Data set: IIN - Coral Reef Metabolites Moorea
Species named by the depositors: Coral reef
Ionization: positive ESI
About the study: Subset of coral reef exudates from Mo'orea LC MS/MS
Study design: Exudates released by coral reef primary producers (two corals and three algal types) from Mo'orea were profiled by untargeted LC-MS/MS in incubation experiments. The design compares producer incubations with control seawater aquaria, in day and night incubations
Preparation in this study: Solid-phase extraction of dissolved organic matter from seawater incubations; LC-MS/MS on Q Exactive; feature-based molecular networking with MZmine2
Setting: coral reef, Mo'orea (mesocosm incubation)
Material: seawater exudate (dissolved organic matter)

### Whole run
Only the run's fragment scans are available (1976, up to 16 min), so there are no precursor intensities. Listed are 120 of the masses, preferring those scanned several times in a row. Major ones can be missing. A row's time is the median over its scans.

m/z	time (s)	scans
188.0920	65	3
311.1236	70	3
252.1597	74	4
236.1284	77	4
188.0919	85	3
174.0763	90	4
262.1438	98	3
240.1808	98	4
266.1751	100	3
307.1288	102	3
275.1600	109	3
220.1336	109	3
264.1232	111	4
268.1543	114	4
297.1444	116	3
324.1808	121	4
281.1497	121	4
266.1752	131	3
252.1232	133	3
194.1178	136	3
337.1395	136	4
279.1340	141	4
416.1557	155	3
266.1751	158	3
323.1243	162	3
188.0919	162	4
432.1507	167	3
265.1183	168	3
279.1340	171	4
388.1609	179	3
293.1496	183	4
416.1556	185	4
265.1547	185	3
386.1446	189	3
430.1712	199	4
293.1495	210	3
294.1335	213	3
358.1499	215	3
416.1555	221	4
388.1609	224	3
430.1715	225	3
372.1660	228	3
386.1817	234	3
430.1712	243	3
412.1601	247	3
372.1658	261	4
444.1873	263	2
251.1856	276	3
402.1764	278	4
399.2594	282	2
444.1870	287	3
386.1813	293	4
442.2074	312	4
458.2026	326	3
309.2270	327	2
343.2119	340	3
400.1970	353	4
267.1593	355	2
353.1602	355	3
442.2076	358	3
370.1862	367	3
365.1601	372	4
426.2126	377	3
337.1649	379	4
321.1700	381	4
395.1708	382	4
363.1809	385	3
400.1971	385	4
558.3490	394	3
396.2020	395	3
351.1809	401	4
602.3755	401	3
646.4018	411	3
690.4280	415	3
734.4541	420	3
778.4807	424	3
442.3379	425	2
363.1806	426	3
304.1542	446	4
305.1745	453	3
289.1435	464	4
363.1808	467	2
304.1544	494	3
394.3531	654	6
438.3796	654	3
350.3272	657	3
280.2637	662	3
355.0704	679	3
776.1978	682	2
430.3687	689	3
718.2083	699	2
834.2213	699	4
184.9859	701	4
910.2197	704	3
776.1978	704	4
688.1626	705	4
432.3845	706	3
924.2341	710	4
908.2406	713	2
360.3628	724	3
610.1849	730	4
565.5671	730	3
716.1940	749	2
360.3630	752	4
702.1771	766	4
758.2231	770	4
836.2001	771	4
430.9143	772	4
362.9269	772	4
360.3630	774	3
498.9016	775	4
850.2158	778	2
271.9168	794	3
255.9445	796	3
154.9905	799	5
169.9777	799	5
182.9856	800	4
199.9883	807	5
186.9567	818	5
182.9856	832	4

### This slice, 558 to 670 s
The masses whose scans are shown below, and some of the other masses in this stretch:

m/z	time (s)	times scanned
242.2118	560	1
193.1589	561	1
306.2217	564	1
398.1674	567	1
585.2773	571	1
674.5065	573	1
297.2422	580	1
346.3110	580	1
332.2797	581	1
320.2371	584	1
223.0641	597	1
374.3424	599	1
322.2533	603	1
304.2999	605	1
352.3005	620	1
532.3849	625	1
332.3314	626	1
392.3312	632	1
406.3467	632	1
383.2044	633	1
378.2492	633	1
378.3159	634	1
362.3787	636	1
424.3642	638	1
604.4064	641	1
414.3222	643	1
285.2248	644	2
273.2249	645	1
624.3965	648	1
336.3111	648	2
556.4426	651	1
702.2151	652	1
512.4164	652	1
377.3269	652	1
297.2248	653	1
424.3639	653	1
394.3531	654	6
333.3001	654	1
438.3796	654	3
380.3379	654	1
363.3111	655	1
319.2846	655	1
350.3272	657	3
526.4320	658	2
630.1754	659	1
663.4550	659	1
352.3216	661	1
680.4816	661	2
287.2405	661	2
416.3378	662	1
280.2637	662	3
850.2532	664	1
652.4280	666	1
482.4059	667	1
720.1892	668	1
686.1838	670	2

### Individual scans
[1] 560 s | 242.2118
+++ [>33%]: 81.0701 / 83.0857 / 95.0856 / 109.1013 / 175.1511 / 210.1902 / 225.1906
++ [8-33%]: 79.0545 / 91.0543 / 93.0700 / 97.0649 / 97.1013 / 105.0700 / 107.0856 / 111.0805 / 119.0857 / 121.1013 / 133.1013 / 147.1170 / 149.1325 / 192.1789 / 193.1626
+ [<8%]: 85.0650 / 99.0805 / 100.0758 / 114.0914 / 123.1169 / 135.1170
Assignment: Small ions: 123.1169 C9H15+, 114.0914 C6H12NO+, 111.0805 C7H11O+, 109.1013 C8H13+, 100.0758 C5H10NO+, 97.1013 C7H13+, 97.0649 C6H9O+, 95.0856 C7H11+, 85.0650 C5H9O+, 83.0857 C6H11+, 81.0701 C6H9+.

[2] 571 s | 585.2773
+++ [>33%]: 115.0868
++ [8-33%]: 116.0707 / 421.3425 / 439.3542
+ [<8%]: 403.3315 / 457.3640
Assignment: Small ions: 116.0707 C5H10NO2+, 115.0868 C5H11N2O+.

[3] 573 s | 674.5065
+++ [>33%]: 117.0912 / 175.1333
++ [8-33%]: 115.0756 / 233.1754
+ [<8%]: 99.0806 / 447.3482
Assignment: Likely PPG (11), CC(O)COC(C)COC(C)COC(C)COC(C)COC(C)COC(C)COC(C)COC(C)COC(C)COC(C)CO (C33H68O12, [M+NH4]+). Estimated probability 0.71. Class: Organooxygen compounds.
Fragment ions:
- 233.1754 C12H25O4+
- 175.1333 C9H19O3+
- 117.0912 C6H13O2+
- 115.0756 C6H11O2+
- 99.0806 C6H11O+
Chance of each structure for C33H68O12 [M+NH4]+:
- PPG (11), CC(O)COC(C)COC(C)COC(C)COC(C)COC(C)COC(C)COC(C)COC(C)COC(C)COC(C)CO, p=0.71
- not listed, p=0.29

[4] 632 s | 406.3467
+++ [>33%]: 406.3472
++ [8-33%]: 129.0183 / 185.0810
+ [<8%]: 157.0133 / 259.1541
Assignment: Likely siloxane background ion. This scan alone may not settle the call. Estimated probability 0.93.

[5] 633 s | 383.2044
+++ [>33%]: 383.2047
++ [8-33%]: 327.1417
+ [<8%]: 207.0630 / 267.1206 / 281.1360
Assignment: Likely Tributyl citrate, CCCCOC(=O)CC(O)(CC(=O)OCCCC)C(=O)OCCCC (C18H32O7, [M+Na]+). Estimated probability 0.88. Class: Carboxylic acids and derivatives.
Fragment ions:
- 383.2047 precursor
- 327.1417 C14H24NaO7+ (loss of C4H8)
- 281.1360 C13H22NaO5+
- 267.1206 C12H20NaO5+
- 207.0630 C9H12NaO4+
Chance of each structure for C18H32O7 [M+Na]+:
- Tributyl citrate, CCCCOC(=O)CC(O)(CC(=O)OCCCC)C(=O)OCCCC, p=0.88
- tris(2-methylpropyl) 2-hydroxypropane-1,2,3-tricarboxylate, CC(C)COC(=O)CC(O)(CC(=O)OCC(C)C)C(=O)OCC(C)C, p=0.06
- not listed, p=0.06

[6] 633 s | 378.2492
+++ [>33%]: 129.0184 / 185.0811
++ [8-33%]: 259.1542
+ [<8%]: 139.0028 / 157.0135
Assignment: Comes out with scan 5, and the two masses fit one molecule, C18H32O7, as [M+Na]+ there and [M+NH4]+ here. Putatively Tributyl citrate (C18H32O7, [M+NH4]+): CCCCOC(=O)CC(O)(CC(=O)OCCCC)C(=O)OCCCC. Class: Organic acids and derivatives > Carboxylic acids and derivatives.
Fragment ions:
- 259.1542 C13H23O5+
- 185.0811 C9H13O4+
- 157.0135 C6H5O5+
- 129.0184 C5H5O4+

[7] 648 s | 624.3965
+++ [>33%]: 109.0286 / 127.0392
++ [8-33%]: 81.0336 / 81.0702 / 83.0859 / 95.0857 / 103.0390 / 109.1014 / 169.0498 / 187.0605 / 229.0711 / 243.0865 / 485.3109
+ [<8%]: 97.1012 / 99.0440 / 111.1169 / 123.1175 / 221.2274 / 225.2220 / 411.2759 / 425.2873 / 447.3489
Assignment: Tentatively CCCCCCCCCCCCCCCC(=O)OC1C(O)C(COC(C)=O)OC(OCC(O)C(O)CO)C1OC(C)=O or a related isomer (C30H54O12, [M+NH4]+). Estimated probability 0.52. Class: Saccharolipids.
Fragment ions:
- 447.3489 C28H47O4+
- 243.0865 C11H15O6+
- 229.0711 C10H13O6+
- 225.2220 C15H29O+
- 221.2274 C16H29+
- 187.0605 C8H11O5+
- 169.0498 C8H9O4+
- 127.0392 C6H7O3+
- 123.1175 C9H15+
- 111.1169 C8H15+
- 109.1014 C8H13+
- 109.0286 C6H5O2+
- 103.0390 C4H7O3+
- 99.0440 C5H7O2+
- 97.1012 C7H13+
- 95.0857 C7H11+
- 83.0859 C6H11+
- 81.0702 C6H9+
- 81.0336 C5H5O+
Chance of each structure for C30H54O12 [M+NH4]+:
- CCCCCCCCCCCCCCCC(=O)OC1C(O)C(COC(C)=O)OC(OCC(O)C(O)CO)C1OC(C)=O, p=0.09
- CCCCCCCCCCCCCCCC(=O)OC1C(OC(C)=O)C(CO)OC(OCC(O)C(O)CO)C1OC(C)=O (in silico), p=0.03
- not listed, p=0.88

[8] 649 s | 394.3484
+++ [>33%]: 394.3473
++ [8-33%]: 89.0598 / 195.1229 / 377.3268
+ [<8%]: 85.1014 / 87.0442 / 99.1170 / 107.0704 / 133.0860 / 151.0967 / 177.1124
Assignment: Small ions: 133.0860 C6H13O3+, 107.0704 C4H11O3+, 99.1170 C7H15+, 89.0598 C4H9O2+, 87.0442 C4H7O2+, 85.1014 C6H13+. Possible markers: 133.0860 (polyethylene glycol unit), 89.0598 (polyethylene glycol unit).

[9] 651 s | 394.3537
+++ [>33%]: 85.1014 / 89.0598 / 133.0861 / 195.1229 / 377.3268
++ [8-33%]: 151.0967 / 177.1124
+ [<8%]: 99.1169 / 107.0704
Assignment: Precursor loses NH3 to 377.3268. Small ions: 133.0861 C6H13O3+, 107.0704 C4H11O3+, 89.0598 C4H9O2+, 85.1014 C6H13+. Possible markers: 133.0861 (polyethylene glycol unit), 89.0598 (polyethylene glycol unit).

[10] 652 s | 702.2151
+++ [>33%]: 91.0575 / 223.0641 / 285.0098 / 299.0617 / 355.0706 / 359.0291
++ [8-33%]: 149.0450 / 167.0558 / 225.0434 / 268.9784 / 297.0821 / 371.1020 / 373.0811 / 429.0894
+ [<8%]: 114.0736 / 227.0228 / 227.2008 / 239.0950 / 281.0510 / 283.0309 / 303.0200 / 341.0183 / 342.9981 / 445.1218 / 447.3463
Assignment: Likely siloxane background ion. Estimated probability 0.95.

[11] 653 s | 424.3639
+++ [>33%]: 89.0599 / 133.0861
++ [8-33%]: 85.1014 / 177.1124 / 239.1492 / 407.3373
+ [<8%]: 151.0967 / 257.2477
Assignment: Likely Laureth-5, CCCCCCCCCCCCOCCOCCOCCOCCOCCO or a close isomer (C22H46O6, [M+NH4]+). Estimated probability 0.82. Class: Organooxygen compounds.
Fragment ions:
- 407.3373 C22H47O6+ (loss of NH3)
- 239.1492 C10H23O6+
- 151.0967 C6H15O4+
- 85.1014 C6H13+

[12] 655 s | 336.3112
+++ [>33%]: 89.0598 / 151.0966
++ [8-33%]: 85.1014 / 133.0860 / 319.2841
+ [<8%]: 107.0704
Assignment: Likely Triethylene Glycol Monododecyl Ether, CCCCCCCCCCCCOCCOCCOCCO or a close isomer (C18H38O4, [M+NH4]+). Estimated probability 0.72. Class: Organooxygen compounds.
Fragment ions:
- 319.2841 C18H39O4+ (loss of NH3)
- 151.0966 C6H15O4+
- 107.0704 C4H11O3+
- 85.1014 C6H13+

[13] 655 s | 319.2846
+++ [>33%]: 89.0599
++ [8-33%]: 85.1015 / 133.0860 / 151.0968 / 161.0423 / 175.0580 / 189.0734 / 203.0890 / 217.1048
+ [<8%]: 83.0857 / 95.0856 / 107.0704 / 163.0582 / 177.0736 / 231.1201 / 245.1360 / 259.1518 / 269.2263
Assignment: Tentatively Triethylene Glycol Monododecyl Ether, CCCCCCCCCCCCOCCOCCOCCO or a related isomer (C18H38O4, [M+H]+). Another ion of the same compound would help confirm this. Estimated probability 0.55.
Fragment ions:
- 151.0968 C6H15O4+
- 107.0704 C4H11O3+
- 95.0856 C7H11+
- 85.1015 C6H13+
- 83.0857 C6H11+

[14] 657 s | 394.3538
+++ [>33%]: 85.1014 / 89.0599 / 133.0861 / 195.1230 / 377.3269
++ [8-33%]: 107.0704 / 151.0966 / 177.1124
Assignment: Precursor loses NH3 to 377.3269. Small ions: 133.0861 C6H13O3+, 107.0704 C4H11O3+, 89.0599 C4H9O2+, 85.1014 C6H13+. Possible markers: 133.0861 (polyethylene glycol unit), 89.0599 (polyethylene glycol unit).

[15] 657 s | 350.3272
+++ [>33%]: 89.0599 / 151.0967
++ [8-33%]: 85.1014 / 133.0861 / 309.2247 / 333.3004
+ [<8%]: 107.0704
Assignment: Tentatively 2-[2-(2-tridecoxyethoxy)ethoxy]ethanol, CCCCCCCCCCCCCOCCOCCOCCO or a related isomer (C19H40O4, [M+NH4]+). Estimated probability 0.56. Class: Organooxygen compounds.
Fragment ions:
- 333.3004 C19H41O4+ (loss of NH3)
- 151.0967 C6H15O4+
- 107.0704 C4H11O3+
- 85.1014 C6H13+

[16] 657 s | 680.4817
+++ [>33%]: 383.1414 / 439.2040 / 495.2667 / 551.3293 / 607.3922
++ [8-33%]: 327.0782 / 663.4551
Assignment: Likely Tris(2,4-di-tert-butylphenyl)phosphate, CC(C)(C)c1ccc(OP(=O)(Oc2ccc(C(C)(C)C)cc2C(C)(C)C)Oc2ccc(C(C)(C)C)cc2C(C)(C)C)c(C(C)(C)C)c1 (C42H63O4P, [M+NH4]+). Estimated probability 0.76. Class: Organic phosphoric acids and derivatives.
Fragment ions:
- 663.4551 C42H64O4P+ (loss of NH3)
- 607.3922 C38H56O4P+ (loss of C4H11N)
- 551.3293 C34H48O4P+
- 495.2667 C30H40O4P+
- 439.2040 C26H32O4P+
- 383.1414 C22H24O4P+
- 327.0782 C18H16O4P+
Chance of each structure for C42H63O4P [M+NH4]+:
- Tris(2,4-di-tert-butylphenyl)phosphate, CC(C)(C)c1ccc(OP(=O)(Oc2ccc(C(C)(C)C)cc2C(C)(C)C)Oc2ccc(C(C)(C)C)cc2C(C)(C)C)c(C(C)(C)C)c1, p=0.76
- not listed, p=0.24

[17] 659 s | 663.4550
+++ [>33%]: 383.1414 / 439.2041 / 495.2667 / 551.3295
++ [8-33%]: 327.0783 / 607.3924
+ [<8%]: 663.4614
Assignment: Elutes with scan 16, and together they fit one molecule, C42H63O4P, as [M+NH4]+ there and [M+H]+ here. [M+H]+, C42H63O4P, CC(C)(C)c1ccc(OP(=O)(Oc2ccc(C(C)(C)C)cc2C(C)(C)C)Oc2ccc(C(C)(C)C)cc2C(C)(C)C)c(C(C)(C)C)c1, Tris(2,4-di-tert-butylphenyl)phosphate [level 2].
Fragment ions:
- 663.4614 precursor
- 607.3924 C38H56O4P+ (loss of C4H8)
- 551.3295 C34H48O4P+
- 495.2667 C30H40O4P+
- 439.2041 C26H32O4P+
- 383.1414 C22H24O4P+

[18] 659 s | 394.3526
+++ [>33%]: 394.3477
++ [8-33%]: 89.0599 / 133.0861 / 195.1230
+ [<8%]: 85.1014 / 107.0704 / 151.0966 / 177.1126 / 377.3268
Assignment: Precursor loses NH3 to 377.3268. Small ions: 133.0861 C6H13O3+, 107.0704 C4H11O3+, 89.0599 C4H9O2+, 85.1014 C6H13+. Possible markers: 133.0861 (polyethylene glycol unit), 89.0599 (polyethylene glycol unit).

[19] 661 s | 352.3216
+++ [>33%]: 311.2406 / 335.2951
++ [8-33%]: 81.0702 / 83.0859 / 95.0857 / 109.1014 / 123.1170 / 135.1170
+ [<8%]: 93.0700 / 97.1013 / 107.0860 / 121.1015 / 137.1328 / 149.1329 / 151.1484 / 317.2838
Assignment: Tentative composition C22H42NO2+. Estimated probability 0.81.
Fragment ions:
- 335.2951 C22H39O2+ (loss of NH3)
- 317.2838 C22H37O+ (loss of H2O + NH3)
- 151.1484 C11H19+
- 149.1329 C11H17+
- 137.1328 C10H17+
- 135.1170 C10H15+
- 123.1170 C9H15+
- 121.1015 C9H13+
- 109.1014 C8H13+
- 107.0860 C8H11+
- 97.1013 C7H13+
- 95.0857 C7H11+
- 93.0700 C7H9+
- 83.0859 C6H11+
- 81.0702 C6H9+

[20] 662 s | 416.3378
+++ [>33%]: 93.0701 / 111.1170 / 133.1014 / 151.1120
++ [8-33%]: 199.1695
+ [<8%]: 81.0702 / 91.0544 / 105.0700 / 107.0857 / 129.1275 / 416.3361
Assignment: Ranked ion formulas (unconfirmed): C23H46NO5+ 0.90. Assuming C23H46NO5+: assigned product ions: 199.1695 C12H23O2+, 151.1120 C10H15O+, 133.1014 C10H13+, 129.1275 C8H17O+, 111.1170 C8H15+, 107.0857 C8H11+, 105.0700 C8H9+, 93.0701 C7H9+, 91.0544 C7H7+, 81.0702 C6H9+.

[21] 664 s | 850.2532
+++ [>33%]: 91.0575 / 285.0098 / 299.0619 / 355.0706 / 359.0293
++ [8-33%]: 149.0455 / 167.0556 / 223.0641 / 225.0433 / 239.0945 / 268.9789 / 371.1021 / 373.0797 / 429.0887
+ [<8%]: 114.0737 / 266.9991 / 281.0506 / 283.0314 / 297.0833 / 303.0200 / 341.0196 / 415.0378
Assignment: Likely siloxane background ion. Estimated probability 0.95.

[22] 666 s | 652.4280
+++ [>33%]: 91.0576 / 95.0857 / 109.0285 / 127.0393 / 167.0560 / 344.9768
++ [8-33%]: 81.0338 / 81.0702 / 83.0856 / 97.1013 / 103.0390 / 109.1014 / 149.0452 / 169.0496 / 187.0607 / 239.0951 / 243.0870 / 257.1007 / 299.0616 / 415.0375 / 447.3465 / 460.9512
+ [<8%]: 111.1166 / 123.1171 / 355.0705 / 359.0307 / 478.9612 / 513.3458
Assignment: Tentative composition C32H62NO12+. Estimated probability 0.55.
Fragment ions:
- 299.0616 C9H15O11+
- 243.0870 C11H15O6+
- 239.0951 C15H13NO2+•
- 187.0607 C8H11O5+
- 169.0496 C8H9O4+
- 167.0560 C5H11O6+
- 149.0452 C5H9O5+
- 127.0393 C6H7O3+
- 123.1171 C9H15+
- 111.1166 C8H15+
- 109.1014 C8H13+
- 109.0285 C6H5O2+
- 103.0390 C4H7O3+
- 97.1013 C7H13+
- 95.0857 C7H11+
- 83.0856 C6H11+
- 81.0702 C6H9+
- 81.0338 C5H5O+

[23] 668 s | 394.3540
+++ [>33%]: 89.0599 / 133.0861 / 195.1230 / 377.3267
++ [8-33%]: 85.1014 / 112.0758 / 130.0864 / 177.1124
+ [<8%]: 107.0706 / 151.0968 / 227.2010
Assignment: Precursor loses NH3 to 377.3267. Small ions: 151.0968 C6H15O4+, 133.0861 C6H13O3+, 130.0864 C6H12NO2+, 112.0758 C6H10NO+, 107.0706 C4H11O3+, 89.0599 C4H9O2+, 85.1014 C6H13+. Possible markers: 133.0861 (polyethylene glycol unit), 89.0599 (polyethylene glycol unit).

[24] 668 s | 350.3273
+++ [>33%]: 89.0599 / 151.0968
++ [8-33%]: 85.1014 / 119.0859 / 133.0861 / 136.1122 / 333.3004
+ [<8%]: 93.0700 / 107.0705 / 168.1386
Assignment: Tentatively 2-[2-(2-tridecoxyethoxy)ethoxy]ethanol, CCCCCCCCCCCCCOCCOCCOCCO or a related isomer (C19H40O4, [M+NH4]+). Estimated probability 0.57. Class: Organooxygen compounds.
Fragment ions:
- 333.3004 C19H41O4+ (loss of NH3)
- 168.1386 C10H18NO+
- 151.0968 C6H15O4+
- 119.0859 C9H11+
- 107.0705 C4H11O3+
- 93.0700 C7H9+
- 85.1014 C6H13+

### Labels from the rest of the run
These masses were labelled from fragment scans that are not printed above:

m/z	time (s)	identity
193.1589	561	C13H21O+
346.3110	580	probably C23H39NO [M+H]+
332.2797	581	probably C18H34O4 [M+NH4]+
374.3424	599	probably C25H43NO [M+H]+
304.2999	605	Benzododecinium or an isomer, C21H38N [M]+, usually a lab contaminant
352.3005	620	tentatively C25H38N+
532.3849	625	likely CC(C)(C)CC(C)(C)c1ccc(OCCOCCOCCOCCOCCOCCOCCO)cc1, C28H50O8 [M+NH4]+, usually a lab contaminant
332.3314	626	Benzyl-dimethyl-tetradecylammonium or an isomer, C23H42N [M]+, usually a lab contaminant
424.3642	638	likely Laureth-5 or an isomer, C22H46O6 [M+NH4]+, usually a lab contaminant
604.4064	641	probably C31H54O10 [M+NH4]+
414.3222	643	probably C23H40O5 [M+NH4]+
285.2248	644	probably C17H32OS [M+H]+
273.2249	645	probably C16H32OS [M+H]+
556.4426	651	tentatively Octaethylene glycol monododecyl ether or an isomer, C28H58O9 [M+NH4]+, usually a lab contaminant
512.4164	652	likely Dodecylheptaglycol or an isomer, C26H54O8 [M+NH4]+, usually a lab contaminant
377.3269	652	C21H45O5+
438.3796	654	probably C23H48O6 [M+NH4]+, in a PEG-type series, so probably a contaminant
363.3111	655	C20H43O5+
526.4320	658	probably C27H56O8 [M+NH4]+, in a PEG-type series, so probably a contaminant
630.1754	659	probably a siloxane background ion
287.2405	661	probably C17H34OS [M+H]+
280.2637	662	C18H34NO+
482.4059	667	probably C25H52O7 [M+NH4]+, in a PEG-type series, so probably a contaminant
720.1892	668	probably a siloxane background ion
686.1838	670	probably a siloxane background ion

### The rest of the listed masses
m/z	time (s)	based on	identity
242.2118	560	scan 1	unknown
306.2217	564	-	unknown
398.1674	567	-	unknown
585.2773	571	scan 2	unknown
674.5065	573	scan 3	likely PPG (11), C33H68O12 [M+NH4]+, usually a lab contaminant
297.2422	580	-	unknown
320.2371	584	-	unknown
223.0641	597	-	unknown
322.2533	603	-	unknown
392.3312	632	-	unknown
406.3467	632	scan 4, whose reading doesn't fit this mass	unknown
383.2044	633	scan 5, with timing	probably [M+Na]+ of the molecule that gives 378.2492 (putatively Tributyl citrate), usually a lab contaminant
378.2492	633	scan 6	putatively Tributyl citrate, C18H32O7 [M+NH4]+, usually a lab contaminant
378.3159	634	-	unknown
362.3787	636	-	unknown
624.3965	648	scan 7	tentatively CCCCCCCCCCCCCCCC(=O)OC1C(O)C(COC(C)=O)OC(OCC(O)C(O)CO)C1OC(C)=O or an isomer, C30H54O12 [M+NH4]+
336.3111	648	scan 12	likely Triethylene Glycol Monododecyl Ether or an isomer, C18H38O4 [M+NH4]+, usually a lab contaminant
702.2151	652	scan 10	probably a siloxane background ion
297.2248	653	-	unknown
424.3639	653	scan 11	likely Laureth-5 or an isomer, C22H46O6 [M+NH4]+, usually a lab contaminant
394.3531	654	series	probably an ethoxylated polymer, in a series 44.026 Da apart in neutral mass
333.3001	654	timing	probably [M+H]+ of the molecule that gives 350.3272 (tentatively 2-[2-(2-tridecoxyethoxy)ethoxy]ethanol or an isomer), usually a lab contaminant
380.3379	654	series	probably an ethoxylated polymer, in a series 44.026 Da apart in neutral mass
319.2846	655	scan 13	tentatively Triethylene Glycol Monododecyl Ether or an isomer, C18H38O4 [M+H]+, usually a lab contaminant
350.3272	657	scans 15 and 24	tentatively 2-[2-(2-tridecoxyethoxy)ethoxy]ethanol or an isomer, C19H40O4 [M+NH4]+, usually a lab contaminant
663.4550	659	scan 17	putatively Tris(2,4-di-tert-butylphenyl)phosphate, C42H63O4P [M+H]+, usually a lab contaminant
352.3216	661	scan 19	tentatively C22H42NO2+
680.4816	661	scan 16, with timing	probably [M+NH4]+ of the molecule that gives 663.4550 (putatively Tris(2,4-di-tert-butylphenyl)phosphate), usually a lab contaminant
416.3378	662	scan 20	unknown
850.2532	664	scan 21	probably a siloxane background ion
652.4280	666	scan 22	tentatively C32H62NO12+

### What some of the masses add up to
- At 633 s, 2 masses probably come from one molecule, putatively Tributyl citrate (C18H32O7), usually a lab contaminant: 378.2492 [M+NH4]+ and 383.2044 [M+Na]+.
- At 657 s, 2 masses probably come from one molecule, tentatively 2-[2-(2-tridecoxyethoxy)ethoxy]ethanol or an isomer (C19H40O4), usually a lab contaminant: 350.3272 [M+NH4]+ and 333.3001 [M+H]+.
- At 659 s, 2 masses probably come from one molecule, putatively Tris(2,4-di-tert-butylphenyl)phosphate (C42H63O4P), usually a lab contaminant: 663.4550 [M+H]+ and 680.4816 [M+NH4]+.